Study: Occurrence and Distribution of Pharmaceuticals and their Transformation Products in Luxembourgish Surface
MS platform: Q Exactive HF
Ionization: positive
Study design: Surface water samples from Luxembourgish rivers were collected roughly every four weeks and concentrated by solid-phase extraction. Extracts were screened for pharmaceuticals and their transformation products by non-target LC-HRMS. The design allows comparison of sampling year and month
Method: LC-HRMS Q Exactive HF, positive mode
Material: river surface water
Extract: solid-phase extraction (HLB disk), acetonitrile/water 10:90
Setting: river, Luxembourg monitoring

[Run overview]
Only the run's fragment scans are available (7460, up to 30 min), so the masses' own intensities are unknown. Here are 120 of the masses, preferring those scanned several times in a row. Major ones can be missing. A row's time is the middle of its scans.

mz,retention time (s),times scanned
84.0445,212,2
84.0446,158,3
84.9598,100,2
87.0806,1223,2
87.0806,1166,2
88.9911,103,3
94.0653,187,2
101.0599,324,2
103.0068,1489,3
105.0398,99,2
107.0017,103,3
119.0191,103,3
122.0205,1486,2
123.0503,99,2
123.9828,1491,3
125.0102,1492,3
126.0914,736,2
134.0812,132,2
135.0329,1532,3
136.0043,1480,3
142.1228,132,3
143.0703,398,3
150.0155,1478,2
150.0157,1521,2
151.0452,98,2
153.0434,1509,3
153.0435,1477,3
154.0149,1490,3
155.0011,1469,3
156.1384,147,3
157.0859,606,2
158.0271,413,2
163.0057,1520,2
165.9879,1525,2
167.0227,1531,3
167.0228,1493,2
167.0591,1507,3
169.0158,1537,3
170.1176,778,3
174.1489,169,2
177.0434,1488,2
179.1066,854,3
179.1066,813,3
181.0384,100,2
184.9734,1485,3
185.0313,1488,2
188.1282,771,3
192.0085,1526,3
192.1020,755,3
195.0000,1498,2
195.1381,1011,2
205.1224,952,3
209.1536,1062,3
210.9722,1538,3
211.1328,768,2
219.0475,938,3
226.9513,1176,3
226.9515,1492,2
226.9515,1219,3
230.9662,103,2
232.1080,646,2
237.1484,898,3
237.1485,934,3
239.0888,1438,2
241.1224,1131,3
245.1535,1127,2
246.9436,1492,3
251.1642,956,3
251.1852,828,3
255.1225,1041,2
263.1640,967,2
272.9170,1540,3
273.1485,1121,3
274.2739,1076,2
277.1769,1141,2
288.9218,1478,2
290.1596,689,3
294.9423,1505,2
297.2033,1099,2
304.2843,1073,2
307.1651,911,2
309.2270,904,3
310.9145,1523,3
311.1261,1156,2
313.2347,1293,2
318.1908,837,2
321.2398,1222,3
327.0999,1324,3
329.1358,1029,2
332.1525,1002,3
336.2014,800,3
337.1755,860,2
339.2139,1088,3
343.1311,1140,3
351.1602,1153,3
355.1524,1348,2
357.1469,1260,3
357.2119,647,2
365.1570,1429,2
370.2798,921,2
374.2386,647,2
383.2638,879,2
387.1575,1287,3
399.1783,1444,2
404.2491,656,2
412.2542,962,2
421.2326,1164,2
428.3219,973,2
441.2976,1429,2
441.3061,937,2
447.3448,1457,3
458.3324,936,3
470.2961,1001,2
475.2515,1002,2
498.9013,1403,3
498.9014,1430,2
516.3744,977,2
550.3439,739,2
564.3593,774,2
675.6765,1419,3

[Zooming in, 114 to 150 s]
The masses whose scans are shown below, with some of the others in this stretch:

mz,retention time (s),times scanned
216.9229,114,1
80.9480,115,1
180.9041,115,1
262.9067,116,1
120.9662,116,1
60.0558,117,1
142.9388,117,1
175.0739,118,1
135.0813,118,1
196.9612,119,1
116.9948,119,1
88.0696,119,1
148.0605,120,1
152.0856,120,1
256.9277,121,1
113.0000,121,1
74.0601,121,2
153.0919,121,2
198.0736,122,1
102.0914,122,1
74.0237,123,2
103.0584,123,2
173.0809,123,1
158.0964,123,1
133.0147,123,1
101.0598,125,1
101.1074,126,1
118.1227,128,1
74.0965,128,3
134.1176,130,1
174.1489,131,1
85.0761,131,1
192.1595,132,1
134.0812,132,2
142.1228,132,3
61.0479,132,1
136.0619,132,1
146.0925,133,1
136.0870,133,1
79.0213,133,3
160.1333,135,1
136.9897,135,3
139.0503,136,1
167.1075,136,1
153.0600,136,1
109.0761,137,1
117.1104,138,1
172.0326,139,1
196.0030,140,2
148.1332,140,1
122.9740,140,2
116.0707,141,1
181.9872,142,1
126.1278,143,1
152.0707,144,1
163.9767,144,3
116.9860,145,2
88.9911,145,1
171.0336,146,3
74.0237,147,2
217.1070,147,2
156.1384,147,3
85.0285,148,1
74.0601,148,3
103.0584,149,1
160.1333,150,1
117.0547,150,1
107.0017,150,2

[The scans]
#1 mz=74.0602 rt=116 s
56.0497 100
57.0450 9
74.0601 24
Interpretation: Composition C3H8NO+; not identified further. May be an in-source fragment.
Peaks: m/z 74.0601 C3H8NO+ precursor; m/z 56.0497 C3H6N+ (loss of H2O)

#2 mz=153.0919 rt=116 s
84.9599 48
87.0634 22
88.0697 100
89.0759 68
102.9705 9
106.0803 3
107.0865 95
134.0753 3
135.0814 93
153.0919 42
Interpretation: Ion formula probably C9H13O2+. A better scan would help confirm this. Much of the strong signal is not assigned to this ion.

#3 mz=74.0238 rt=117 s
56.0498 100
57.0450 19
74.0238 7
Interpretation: Composition C2H4NO2+; not identified further. May be an in-source fragment.

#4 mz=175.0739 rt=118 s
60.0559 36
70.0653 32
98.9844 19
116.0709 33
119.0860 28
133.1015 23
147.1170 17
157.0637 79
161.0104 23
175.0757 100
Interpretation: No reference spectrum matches. Formula: undetermined. Losses from the precursor: H2O to 157.0637. Small ions: 119.0860 C9H11+, 70.0653 C4H8N+. Possible markers: 70.0653 (proline immonium).

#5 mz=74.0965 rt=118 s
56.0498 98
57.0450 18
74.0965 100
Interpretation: Ion formula probably C4H12N+.

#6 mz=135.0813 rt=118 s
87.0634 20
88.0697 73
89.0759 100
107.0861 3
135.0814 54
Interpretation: Ion formula probably C9H11O+. A better scan would help confirm this.

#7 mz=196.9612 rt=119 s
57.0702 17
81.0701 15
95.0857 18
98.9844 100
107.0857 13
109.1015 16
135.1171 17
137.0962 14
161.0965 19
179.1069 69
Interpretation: Possibly a dimer of the ion at 98.9844. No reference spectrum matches. Formula: undetermined. Losses from the precursor: H3PO4 to 98.9844.

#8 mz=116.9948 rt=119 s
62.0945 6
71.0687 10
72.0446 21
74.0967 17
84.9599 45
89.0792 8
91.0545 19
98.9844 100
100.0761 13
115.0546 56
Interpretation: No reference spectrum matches. Formula: undetermined. Losses from the precursor: H2O to 98.9844.

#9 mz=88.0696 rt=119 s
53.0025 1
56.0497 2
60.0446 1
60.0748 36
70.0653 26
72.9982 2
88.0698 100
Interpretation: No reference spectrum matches. Formula: undetermined. Losses from the precursor: CO to 60.0748.

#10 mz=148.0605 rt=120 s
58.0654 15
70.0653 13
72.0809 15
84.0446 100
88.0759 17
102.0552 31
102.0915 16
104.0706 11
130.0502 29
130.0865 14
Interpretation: Likely glutamic acid, NC(CCC(=O)O)C(=O)O (C5H9NO4, [M+H]+).
Candidates for C5H9NO4 [M+H]+, with the chance of each: glutamic acid, NC(CCC(=O)O)C(=O)O 0.80; none of these 0.20
Peaks: m/z 130.0502 C5H8NO3+ (loss of H2O); m/z 104.0706 C4H10NO2+ (loss of CO2); m/z 102.0552 C4H8NO2+ (loss of CH2O2); m/z 84.0446 C4H6NO+ (loss of CH2O2 + H2O); m/z 70.0653 C4H8N+ (loss of CH2O4); m/z 58.0654 C3H8N+ (loss of C2H2O4)

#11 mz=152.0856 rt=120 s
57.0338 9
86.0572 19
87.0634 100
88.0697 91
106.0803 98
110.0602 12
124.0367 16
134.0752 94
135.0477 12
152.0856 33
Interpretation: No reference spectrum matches. Formula: undetermined. Losses from the precursor: H2O to 134.0752, CH2O2 to 106.0803, CH2O2 + H2O to 88.0697.

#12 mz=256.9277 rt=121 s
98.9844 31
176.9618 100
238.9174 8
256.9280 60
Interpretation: Likely inorganic or metal-containing ion.

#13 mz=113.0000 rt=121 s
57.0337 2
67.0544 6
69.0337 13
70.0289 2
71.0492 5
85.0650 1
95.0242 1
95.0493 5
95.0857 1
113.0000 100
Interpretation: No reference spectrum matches. Formula: undetermined.

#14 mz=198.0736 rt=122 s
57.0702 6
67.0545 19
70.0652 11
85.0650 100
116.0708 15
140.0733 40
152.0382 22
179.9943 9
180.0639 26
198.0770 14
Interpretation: Ion formula probably C7H13NNaO4+.
Peaks: m/z 180.0639 C7H11NNaO3+ (loss of H2O); m/z 116.0708 C5H10NO2+ (loss of C2H3NaO2); m/z 85.0650 C5H9O+; m/z 70.0652 C4H8N+; m/z 67.0545 C5H7+; m/z 57.0702 C4H9+

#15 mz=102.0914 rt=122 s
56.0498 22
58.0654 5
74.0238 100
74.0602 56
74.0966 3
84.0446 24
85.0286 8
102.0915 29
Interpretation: Composition C5H12NO+; not identified further.

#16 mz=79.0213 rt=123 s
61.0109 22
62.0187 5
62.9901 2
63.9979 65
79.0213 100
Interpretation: Best structure, with high confidence: Dimethyl sulfoxide, C[S+](C)[O-] (C2H6OS, [M+H]+).
Candidates for C2H6OS [M+H]+, with the chance of each: Dimethyl sulfoxide, C[S+](C)[O-] 0.90; none of these 0.10
Peaks: m/z 79.0213 C2H7OS+ precursor; m/z 61.0109 C2H5S+ (loss of H2O)

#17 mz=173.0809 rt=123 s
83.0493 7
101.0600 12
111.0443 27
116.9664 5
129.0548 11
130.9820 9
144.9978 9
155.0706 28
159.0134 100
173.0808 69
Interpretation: Composition C8H13O4+; not identified further. May be an in-source fragment.

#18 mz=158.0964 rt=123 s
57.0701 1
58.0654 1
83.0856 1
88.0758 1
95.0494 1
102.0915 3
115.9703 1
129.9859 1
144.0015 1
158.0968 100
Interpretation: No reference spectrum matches. Formula: undetermined.

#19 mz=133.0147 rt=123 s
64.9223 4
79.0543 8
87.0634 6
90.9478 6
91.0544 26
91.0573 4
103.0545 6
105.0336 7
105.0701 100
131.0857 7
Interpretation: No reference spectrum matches. Formula: undetermined.

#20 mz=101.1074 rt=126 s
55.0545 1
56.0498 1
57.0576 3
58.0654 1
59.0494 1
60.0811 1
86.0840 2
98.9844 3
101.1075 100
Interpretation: Composition C5H13N2+; not identified further.
Peaks: m/z 101.1075 C5H13N2+ precursor; m/z 60.0811 C3H10N+ (loss of C2H3N); m/z 58.0654 C3H8N+ (loss of C2H5N); m/z 56.0498 C3H6N+ (loss of C2H7N); m/z 55.0545 C4H7+ (loss of CH6N2)

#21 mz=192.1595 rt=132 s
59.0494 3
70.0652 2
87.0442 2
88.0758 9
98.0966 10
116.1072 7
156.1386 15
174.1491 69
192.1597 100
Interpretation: [M+H]+ of Triisopropanolamine (C9H21NO3); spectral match. CC(O)CN(CC(C)O)CC(C)O.
Peaks: m/z 192.1597 C9H22NO3+ precursor; m/z 174.1491 C9H20NO2+ (loss of H2O); m/z 156.1386 C9H18NO+ (loss of 2 H2O); m/z 116.1072 C6H14NO+ (loss of C3H8O2); m/z 98.0966 C6H12N+; m/z 59.0494 C3H7O+

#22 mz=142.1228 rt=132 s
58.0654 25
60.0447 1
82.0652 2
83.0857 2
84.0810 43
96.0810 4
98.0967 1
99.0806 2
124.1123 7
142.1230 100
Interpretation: Composition C8H16NO+; not identified further.
Peaks: m/z 142.1230 C8H16NO+ precursor; m/z 124.1123 C8H14N+ (loss of H2O); m/z 99.0806 C6H11O+ (loss of C2H5N); m/z 96.0810 C6H10N+ (loss of C2H6O); m/z 84.0810 C5H10N+ (loss of C3H6O); m/z 83.0857 C6H11+ (loss of C2H5NO); m/z 58.0654 C3H8N+ (loss of C5H8O)

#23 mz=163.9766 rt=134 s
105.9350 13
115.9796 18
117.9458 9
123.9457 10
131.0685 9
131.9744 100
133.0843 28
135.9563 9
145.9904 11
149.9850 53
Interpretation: Probably not a sample metabolite as such: iron adduct ion, FeC3H8O4+.

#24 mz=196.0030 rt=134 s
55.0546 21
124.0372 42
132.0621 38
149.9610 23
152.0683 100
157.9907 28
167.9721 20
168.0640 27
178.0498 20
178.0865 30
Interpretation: Probably not a sample metabolite as such: iron adduct ion, FeC4H12O5+. A better scan would help confirm this.

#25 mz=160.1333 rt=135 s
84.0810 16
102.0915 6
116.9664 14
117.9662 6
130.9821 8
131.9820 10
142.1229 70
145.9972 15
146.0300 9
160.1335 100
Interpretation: Composition C8H18NO2+; not identified further.
Peaks: m/z 160.1335 C8H18NO2+ precursor; m/z 142.1229 C8H16NO+ (loss of H2O); m/z 102.0915 C5H12NO+ (loss of C3H6O); m/z 84.0810 C5H10N+ (loss of C3H8O2)

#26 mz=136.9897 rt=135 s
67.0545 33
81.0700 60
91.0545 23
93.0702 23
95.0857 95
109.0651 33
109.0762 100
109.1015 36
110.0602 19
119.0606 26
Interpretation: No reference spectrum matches. Formula: undetermined.

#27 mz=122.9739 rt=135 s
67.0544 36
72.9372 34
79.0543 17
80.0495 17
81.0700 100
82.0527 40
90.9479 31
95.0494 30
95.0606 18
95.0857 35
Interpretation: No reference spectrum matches. Formula: undetermined. Losses from the precursor: CH4O to 90.9479.

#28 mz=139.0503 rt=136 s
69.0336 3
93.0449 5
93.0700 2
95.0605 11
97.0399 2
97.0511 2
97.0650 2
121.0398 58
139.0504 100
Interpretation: Neutral formula C6H6N2O2 ([M+H]+); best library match Urocanic acid, SMILES O=C(O)C=Cc1cnc[nH]1.
Peaks: m/z 139.0504 C6H7N2O2+ precursor; m/z 121.0398 C6H5N2O+ (loss of H2O); m/z 97.0399 C4H5N2O+ (loss of C2H2O); m/z 95.0605 C5H7N2+ (loss of CO2); m/z 93.0449 C5H5N2+ (loss of CH2O2)

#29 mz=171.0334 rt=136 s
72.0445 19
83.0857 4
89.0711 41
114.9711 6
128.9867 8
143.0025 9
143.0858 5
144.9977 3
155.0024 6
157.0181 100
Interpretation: Probably not a sample metabolite as such: calcium adduct ion, CaC7H10NNa+.

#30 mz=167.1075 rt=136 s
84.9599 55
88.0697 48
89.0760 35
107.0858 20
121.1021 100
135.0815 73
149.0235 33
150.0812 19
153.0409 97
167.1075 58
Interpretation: Ion C10H15O2+, likely [M+H]+ of C10H14O2; structure open.

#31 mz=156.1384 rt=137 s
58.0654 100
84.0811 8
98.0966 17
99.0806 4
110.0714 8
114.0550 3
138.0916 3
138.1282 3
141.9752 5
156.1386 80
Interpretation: Likely Triacetonamine, CC1(C)CC(=O)CC(C)(C)N1 (C9H17NO, [M+H]+).
Candidates for C9H17NO [M+H]+, with the chance of each: Triacetonamine, CC1(C)CC(=O)CC(C)(C)N1 0.71; none of these 0.29
Peaks: m/z 156.1386 C9H18NO+ precursor; m/z 99.0806 C6H11O+ (loss of C3H7N); m/z 98.0966 C6H12N+ (loss of C3H6O); m/z 84.0811 C5H10N+ tetrahydropyridinium (piperidine type); m/z 58.0654 C3H8N+ (loss of C6H10O)

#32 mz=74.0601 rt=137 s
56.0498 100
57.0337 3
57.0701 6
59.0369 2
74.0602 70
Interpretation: Ion C3H8NO+, likely [M+H]+ of C3H7NO; structure open.
Candidates for C3H7NO [M+H]+, with the chance of each: Aminoacetone, CC(=O)CN 0.28; none of these 0.72
Peaks: m/z 74.0602 C3H8NO+ precursor; m/z 56.0498 C3H6N+ (loss of H2O)

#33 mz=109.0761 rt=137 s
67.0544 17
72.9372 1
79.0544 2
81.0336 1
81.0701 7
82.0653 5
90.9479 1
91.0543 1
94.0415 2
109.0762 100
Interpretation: Composition C6H9N2+; not identified further. Class: Diazines.
Peaks: m/z 109.0762 C6H9N2+ precursor; m/z 82.0653 C5H8N+ (loss of HCN); m/z 67.0544 C5H7+ (loss of CH2N2)

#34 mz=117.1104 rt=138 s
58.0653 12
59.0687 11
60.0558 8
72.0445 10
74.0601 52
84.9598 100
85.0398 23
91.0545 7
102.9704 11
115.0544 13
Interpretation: Ion formula probably C6H14NO+. What was isolated is the M+1 isotope of that ion.

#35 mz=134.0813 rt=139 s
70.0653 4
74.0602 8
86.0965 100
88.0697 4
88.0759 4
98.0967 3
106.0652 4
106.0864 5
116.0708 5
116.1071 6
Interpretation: Composition C5H12NO3+; not identified further.

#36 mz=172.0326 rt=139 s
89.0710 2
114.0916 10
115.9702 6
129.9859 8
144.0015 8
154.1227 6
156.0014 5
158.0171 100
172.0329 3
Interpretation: Likely metal adduct ion.

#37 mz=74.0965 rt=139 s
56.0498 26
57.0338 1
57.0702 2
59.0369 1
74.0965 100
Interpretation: Ion formula probably C4H12N+. May be an in-source fragment.

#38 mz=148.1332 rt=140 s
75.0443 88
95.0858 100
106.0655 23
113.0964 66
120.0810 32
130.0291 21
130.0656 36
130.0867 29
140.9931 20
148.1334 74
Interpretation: Ion formula probably C7H18NO2+. The call may need more than this one scan.
Peaks: m/z 148.1334 C7H18NO2+ precursor; m/z 113.0964 C7H13O+ (loss of H2O + NH3); m/z 95.0858 C7H11+ (loss of 2 H2O + NH3); m/z 75.0443 C3H7O2+ (loss of C4H11N)

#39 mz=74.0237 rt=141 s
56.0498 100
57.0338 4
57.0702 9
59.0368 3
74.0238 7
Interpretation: Composition C2H4NO2+; not identified further. May be an in-source fragment.

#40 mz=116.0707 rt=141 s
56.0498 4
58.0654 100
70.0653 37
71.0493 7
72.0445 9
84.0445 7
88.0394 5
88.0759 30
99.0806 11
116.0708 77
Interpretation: Composition C5H10NO2+; not identified further.
Peaks: m/z 116.0708 C5H10NO2+ precursor; m/z 88.0759 C4H10NO+ (loss of CO); m/z 88.0394 C3H6NO2+ (loss of C2H4); m/z 84.0445 C4H6NO+ (loss of CH4O); m/z 72.0445 C3H6NO+ (loss of C2H4O); m/z 71.0493 C4H7O+ (loss of CH3NO); m/z 70.0653 C4H8N+ (loss of CH2O2); m/z 58.0654 C3H8N+ (loss of C2H2O2); m/z 56.0498 C3H6N+ (loss of C2H4O2)

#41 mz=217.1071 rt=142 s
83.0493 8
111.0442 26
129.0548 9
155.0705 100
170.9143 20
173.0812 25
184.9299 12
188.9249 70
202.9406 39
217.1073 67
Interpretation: Ion C10H17O5+, likely [M+H]+ of C10H16O5; structure open.
Candidates, with the chance of each: Lactone G (AA-DEG), O=C1CCCCC(=O)OCCOCCO1 as [M+H]+ 0.21; bis(2-hydroxyethyl) hexanedioate, O=C(CCCCC(=O)OCCO)OCCO as [M+H-H2O]+ 0.06; none of these 0.73
Peaks: m/z 217.1073 C10H17O5+ precursor; m/z 173.0812 C8H13O4+ (loss of C2H4O); m/z 155.0705 C8H11O3+ (loss of C2H6O2); m/z 129.0548 C6H9O3+ (loss of C4H8O2); m/z 111.0442 C6H7O2+; m/z 83.0493 C5H7O+

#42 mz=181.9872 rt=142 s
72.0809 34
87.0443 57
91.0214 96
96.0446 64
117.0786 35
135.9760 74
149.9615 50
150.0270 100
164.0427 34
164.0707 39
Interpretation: Probably not a sample metabolite as such: iron adduct ion, FeC3H10O5+. A better scan would help confirm this.

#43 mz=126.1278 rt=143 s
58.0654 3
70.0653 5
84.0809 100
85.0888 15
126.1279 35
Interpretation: Composition C8H16N+; not identified further. Class: Organonitrogen compounds.
Candidates for C8H16N [M]+, with the chance of each: dimethyl-bis(prop-2-enyl)azanium, C=CC[N+](C)(C)CC=C 0.40; none of these 0.60
Peaks: m/z 126.1279 C8H16N+ precursor; m/z 84.0809 C5H10N+ (loss of C3H6); m/z 70.0653 C4H8N+ (loss of C4H8)

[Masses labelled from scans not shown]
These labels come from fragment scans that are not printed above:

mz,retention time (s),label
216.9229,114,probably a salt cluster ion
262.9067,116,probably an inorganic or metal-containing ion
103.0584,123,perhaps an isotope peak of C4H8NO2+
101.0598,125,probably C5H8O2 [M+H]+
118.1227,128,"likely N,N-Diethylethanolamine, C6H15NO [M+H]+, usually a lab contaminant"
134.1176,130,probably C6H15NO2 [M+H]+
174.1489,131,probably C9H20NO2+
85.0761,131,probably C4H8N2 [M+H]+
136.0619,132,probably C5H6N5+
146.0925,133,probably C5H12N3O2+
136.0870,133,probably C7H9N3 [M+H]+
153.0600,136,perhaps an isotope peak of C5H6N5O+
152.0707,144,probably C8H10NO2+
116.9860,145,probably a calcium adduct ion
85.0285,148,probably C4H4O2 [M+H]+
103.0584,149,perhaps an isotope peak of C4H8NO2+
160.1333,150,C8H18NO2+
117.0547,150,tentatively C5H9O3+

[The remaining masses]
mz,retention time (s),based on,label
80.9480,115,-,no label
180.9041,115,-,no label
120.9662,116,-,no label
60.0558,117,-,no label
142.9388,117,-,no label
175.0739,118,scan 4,no label
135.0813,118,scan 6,tentatively C9H11O+
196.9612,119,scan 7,no label
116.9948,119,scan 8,no label
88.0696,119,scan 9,no label
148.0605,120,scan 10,"likely glutamic acid, C5H9NO4 [M+H]+"
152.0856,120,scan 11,no label
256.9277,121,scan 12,probably an inorganic or metal-containing ion
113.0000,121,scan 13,no label
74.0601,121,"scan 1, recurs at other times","C3H8NO+ (perhaps background, or a peak's tail)"
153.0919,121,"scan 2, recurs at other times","tentatively C9H13O2+ (the spectrum may be mixed) (perhaps background, or a peak's tail)"
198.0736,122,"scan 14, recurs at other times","tentatively C7H13NNaO4+ (perhaps background, or a peak's tail)"
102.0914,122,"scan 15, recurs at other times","probably C5H12NO+ (perhaps background, or a peak's tail)"
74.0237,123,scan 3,probably C2H4NO2+
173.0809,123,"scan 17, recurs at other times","probably C8H13O4+ (perhaps background, or a peak's tail)"
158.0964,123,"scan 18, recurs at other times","no label (perhaps background, or a peak's tail)"
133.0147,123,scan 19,no label
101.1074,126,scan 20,C5H13N2+
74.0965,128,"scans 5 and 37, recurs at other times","tentatively C4H12N+ (perhaps background, or a peak's tail)"
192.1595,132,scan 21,"putatively Triisopropanolamine, C9H21NO3 [M+H]+, usually a lab contaminant"
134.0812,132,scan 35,probably C5H12NO3+
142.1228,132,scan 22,C8H16NO+
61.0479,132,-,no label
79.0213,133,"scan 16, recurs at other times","Dimethyl sulfoxide, C2H6OS [M+H]+, usually a lab contaminant (perhaps background, or a peak's tail)"
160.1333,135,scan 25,C8H18NO2+
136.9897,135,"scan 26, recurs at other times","no label (perhaps background, or a peak's tail)"
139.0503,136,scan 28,"putatively Urocanic acid, C6H6N2O2 [M+H]+"
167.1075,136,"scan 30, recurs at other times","probably C10H14O2 [M+H]+ (perhaps background, or a peak's tail)"
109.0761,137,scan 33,C6H9N2+
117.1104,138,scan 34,perhaps an isotope peak of C6H14NO+
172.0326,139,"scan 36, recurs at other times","probably a metal adduct ion (perhaps background, or a peak's tail)"
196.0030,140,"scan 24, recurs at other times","probably an iron adduct ion (perhaps background, or a peak's tail)"
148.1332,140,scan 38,tentatively C7H18NO2+
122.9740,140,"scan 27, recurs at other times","no label (perhaps background, or a peak's tail)"
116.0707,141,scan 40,C5H10NO2+
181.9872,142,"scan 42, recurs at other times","probably an iron adduct ion (perhaps background, or a peak's tail)"
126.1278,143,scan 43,C8H16N+
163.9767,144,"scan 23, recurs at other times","probably an iron adduct ion (perhaps background, or a peak's tail)"
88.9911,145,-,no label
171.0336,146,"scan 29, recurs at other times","probably a calcium adduct ion (perhaps background, or a peak's tail)"
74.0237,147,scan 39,probably C2H4NO2+
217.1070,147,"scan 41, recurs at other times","probably C10H16O5 [M+H]+ (perhaps background, or a peak's tail)"
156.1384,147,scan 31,"likely Triacetonamine, C9H17NO [M+H]+, usually a lab contaminant"
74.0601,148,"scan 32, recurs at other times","probably C3H7NO [M+H]+ (perhaps background, or a peak's tail)"
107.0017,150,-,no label